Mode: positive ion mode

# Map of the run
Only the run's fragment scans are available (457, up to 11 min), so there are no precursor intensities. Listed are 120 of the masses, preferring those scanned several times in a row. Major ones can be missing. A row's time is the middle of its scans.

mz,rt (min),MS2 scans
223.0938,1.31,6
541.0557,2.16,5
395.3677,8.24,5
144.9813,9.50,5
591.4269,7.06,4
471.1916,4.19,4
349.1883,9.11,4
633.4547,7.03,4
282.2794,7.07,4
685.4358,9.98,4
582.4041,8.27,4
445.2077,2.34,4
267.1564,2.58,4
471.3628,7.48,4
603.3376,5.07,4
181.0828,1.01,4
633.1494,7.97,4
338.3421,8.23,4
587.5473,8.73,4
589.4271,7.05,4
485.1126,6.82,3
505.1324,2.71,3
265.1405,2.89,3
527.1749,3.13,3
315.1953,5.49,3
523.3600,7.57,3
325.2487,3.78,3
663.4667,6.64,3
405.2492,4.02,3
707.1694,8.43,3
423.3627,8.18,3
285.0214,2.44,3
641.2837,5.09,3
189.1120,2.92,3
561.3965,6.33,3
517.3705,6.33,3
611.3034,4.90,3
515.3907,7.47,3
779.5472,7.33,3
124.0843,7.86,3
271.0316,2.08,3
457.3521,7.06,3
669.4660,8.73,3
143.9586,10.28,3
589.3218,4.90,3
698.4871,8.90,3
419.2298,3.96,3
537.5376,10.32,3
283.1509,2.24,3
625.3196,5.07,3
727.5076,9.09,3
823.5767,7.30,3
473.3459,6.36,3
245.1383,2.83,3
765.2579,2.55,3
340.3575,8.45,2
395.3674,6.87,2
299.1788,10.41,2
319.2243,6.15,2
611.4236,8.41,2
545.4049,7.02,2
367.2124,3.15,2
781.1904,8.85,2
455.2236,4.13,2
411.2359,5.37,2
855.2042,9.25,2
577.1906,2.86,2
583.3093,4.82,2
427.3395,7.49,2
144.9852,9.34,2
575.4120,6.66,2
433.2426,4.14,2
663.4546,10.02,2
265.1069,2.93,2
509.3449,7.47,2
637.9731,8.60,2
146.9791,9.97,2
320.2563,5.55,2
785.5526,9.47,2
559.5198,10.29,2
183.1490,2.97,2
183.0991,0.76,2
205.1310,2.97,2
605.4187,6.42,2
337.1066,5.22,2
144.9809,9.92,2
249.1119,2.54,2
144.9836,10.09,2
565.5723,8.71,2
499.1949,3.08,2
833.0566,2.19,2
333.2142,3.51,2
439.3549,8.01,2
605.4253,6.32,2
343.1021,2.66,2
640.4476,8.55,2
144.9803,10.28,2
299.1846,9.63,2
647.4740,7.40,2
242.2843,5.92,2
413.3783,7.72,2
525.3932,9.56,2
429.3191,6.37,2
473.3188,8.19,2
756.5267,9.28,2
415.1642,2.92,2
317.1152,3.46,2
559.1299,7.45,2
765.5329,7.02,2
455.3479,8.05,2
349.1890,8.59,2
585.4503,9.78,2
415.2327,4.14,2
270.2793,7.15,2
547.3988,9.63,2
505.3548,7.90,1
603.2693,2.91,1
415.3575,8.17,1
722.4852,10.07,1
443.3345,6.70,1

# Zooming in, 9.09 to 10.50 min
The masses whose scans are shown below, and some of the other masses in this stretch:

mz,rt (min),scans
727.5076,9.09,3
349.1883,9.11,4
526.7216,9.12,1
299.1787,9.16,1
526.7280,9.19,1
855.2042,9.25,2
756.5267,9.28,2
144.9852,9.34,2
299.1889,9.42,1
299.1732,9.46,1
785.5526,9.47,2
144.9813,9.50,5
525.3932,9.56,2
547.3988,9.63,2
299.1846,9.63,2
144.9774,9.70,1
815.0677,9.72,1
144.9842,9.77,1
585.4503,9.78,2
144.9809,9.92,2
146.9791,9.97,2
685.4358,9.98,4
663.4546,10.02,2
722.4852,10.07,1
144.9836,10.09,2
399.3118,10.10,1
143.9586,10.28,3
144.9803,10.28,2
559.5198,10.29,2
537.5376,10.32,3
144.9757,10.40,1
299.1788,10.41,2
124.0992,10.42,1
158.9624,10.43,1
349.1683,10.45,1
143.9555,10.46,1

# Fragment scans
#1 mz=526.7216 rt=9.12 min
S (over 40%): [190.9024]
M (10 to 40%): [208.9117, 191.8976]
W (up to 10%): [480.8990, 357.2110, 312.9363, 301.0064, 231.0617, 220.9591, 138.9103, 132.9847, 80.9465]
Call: Reads as inorganic or metal-containing ion. Estimated probability 0.80.

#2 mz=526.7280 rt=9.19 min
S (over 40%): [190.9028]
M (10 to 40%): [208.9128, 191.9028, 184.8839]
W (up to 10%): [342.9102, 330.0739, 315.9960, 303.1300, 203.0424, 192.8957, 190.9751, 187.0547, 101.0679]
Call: Reads as inorganic or metal-containing ion. Estimated probability 0.80.

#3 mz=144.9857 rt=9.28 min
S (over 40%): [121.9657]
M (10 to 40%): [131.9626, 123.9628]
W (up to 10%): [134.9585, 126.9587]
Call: Best ion formula, uncertain: C5H2N2NaS+. Much of the strong signal is not assigned to this ion.

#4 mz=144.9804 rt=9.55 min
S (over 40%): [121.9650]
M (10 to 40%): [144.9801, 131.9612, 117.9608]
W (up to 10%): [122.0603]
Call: Reads as inorganic or metal-containing ion. Estimated probability 0.80.

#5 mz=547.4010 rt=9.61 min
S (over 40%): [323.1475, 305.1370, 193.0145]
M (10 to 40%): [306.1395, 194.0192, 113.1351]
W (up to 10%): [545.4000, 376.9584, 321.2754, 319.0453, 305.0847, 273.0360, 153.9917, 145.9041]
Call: Best ion formula, uncertain: C33H55O6+. Estimated probability 0.80. Likely class: Benzene and substituted derivatives.
Candidates for C33H54O6 [M+H]+, with the chance of each: 22% Tris(2-ethylhexyl)trimellitate, CCCCC(CC)COC(=O)c1ccc(C(=O)OCC(CC)CCCC)c(C(=O)OCC(CC)CCCC)c1 | 17% trioctyl benzene-1,2,4-tricarboxylate, CCCCCCCCOC(=O)c1ccc(C(=O)OCCCCCCCC)c(C(=O)OCCCCCCCC)c1 | 61% other
Peak formulas, by exact mass: 305.1370: C17H21O5+ | 323.1475: C17H23O6+

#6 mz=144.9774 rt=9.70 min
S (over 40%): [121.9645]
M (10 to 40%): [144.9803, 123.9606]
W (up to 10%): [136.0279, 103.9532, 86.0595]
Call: Reads as inorganic or metal-containing ion. Estimated probability 0.80.

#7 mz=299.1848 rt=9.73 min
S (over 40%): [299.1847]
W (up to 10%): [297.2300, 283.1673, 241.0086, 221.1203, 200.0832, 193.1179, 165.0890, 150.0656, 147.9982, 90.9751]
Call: Best ion formula, uncertain: C16H27O5+. This scan alone may not settle the call.

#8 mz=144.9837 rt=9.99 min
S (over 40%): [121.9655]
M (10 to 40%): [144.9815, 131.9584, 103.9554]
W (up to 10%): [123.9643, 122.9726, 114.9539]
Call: Best ion formula, uncertain: C5H2N2NaS+. This scan alone may not settle the call. Much of the strong signal is not assigned to this ion.

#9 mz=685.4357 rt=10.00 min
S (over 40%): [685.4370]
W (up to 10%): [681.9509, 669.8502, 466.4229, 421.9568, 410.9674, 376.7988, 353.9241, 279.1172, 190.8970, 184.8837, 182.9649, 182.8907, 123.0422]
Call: Composition C42H63NaO4P+; not identified further. Another ion of the same compound would help confirm this.

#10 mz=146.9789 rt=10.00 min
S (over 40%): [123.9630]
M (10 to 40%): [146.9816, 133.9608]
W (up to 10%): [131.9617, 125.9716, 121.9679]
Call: Reads as inorganic or metal-containing ion. Estimated probability 0.80.

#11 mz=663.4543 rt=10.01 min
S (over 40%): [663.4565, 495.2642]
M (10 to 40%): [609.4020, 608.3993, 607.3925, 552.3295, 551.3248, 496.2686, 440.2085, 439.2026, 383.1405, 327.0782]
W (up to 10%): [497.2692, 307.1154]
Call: Likely Tris(2,4-di-tert-butylphenyl)phosphate, CC(C)(C)c1ccc(OP(=O)(Oc2ccc(C(C)(C)C)cc2C(C)(C)C)Oc2ccc(C(C)(C)C)cc2C(C)(C)C)c(C(C)(C)C)c1 (C42H63O4P, [M+H]+). Estimated probability 0.78. Likely class: Organic phosphoric acids and derivatives.
Candidates for C42H63O4P [M+H]+, with the chance of each: 78% Tris(2,4-di-tert-butylphenyl)phosphate, CC(C)(C)c1ccc(OP(=O)(Oc2ccc(C(C)(C)C)cc2C(C)(C)C)Oc2ccc(C(C)(C)C)cc2C(C)(C)C)c(C(C)(C)C)c1 | 22% other
Peak formulas, by exact mass: 327.0782: C18H16O4P+ | 383.1405: C22H24O4P+ | 439.2026: C26H32O4P+ | 440.2085: C26H33O4P+• | 495.2642: C30H40O4P+ | 607.3925: C38H56O4P+ | 608.3993: C38H57O4P+• | 663.4565: C42H64O4P+ precursor

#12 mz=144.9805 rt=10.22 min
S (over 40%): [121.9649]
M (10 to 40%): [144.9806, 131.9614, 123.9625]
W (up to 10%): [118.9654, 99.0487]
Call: Reads as inorganic or metal-containing ion. Estimated probability 0.80.

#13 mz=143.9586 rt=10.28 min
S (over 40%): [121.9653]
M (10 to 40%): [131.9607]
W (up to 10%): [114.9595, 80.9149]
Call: Reads as inorganic or metal-containing ion. This scan alone may not settle the call. Estimated probability 0.55.

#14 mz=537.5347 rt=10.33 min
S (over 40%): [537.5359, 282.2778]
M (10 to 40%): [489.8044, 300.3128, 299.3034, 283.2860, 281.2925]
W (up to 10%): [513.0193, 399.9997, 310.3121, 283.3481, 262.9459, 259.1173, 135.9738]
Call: Ion C34H69N2O2+, likely [M+H]+ of C34H68N2O2; structure open. Estimated probability 0.78.
Candidates for C34H68N2O2 [M+H]+, with the chance of each: 32% N-[2-(hexadecanoylamino)ethyl]hexadecanamide, CCCCCCCCCCCCCCCC(=O)NCCNC(=O)CCCCCCCCCCCCCCC | 5% 2-hexyl-N-[2-(2-hexyldecanoylamino)ethyl]decanamide, CCCCCCCCC(CCCCCC)C(=O)NCCNC(=O)C(CCCCCC)CCCCCCCC | 63% other
Peak formulas, by exact mass: 282.2778: C18H36NO+ | 537.5359: C34H69N2O2+ precursor

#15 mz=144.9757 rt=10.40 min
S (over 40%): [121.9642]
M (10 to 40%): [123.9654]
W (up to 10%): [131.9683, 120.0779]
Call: Reads as inorganic or metal-containing ion. This scan alone may not settle the call. Estimated probability 0.51.

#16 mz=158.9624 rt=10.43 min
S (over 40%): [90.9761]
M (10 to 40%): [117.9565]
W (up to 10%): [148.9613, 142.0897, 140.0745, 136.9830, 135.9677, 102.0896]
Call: Reads as salt cluster ion. Estimated probability 0.80.

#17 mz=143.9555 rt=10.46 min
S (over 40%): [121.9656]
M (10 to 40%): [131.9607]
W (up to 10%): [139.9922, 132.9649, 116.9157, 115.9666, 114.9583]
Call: Reads as inorganic or metal-containing ion. Estimated probability 0.80.

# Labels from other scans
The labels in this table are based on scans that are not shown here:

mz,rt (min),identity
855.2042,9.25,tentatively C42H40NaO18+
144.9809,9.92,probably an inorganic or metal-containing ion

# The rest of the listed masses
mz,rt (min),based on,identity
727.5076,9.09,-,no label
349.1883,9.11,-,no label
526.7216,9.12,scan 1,probably an inorganic or metal-containing ion
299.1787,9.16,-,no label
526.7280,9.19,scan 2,probably an inorganic or metal-containing ion
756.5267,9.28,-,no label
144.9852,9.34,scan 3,tentatively C5H2N2NaS+ (the spectrum may be mixed)
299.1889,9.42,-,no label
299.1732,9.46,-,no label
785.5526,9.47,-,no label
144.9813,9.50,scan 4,probably an inorganic or metal-containing ion
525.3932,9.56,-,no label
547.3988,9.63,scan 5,tentatively C33H55O6+
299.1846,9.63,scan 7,tentatively C16H27O5+
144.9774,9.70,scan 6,probably an inorganic or metal-containing ion
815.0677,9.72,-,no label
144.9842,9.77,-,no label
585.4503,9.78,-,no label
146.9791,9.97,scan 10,probably an inorganic or metal-containing ion
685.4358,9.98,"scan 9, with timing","probably [M+Na]+ of the molecule that gives 663.4546 (likely Tris(2,4-di-tert-butylphenyl)phosphate), usually a lab contaminant"
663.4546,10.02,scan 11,"likely Tris(2,4-di-tert-butylphenyl)phosphate, C42H63O4P [M+H]+, usually a lab contaminant"
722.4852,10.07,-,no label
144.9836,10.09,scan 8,tentatively C5H2N2NaS+ (the spectrum may be mixed)
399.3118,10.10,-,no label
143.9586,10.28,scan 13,probably an inorganic or metal-containing ion
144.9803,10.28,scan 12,probably an inorganic or metal-containing ion
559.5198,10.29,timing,probably [M+Na]+ of the molecule that gives 537.5376 (C34H68N2O2)
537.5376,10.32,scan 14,probably C34H68N2O2 [M+H]+
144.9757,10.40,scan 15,probably an inorganic or metal-containing ion
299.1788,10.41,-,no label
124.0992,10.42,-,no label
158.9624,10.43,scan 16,probably a salt cluster ion
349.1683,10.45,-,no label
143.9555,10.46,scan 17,probably an inorganic or metal-containing ion

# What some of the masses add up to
- At 10.02 min, 2 masses probably come from one molecule, likely Tris(2,4-di-tert-butylphenyl)phosphate (C42H63O4P), usually a lab contaminant: 663.4546 [M+H]+ and 685.4358 [M+Na]+.
- At 10.32 min, 2 masses probably come from one molecule, C34H68N2O2: 537.5376 [M+H]+ and 559.5198 [M+Na]+.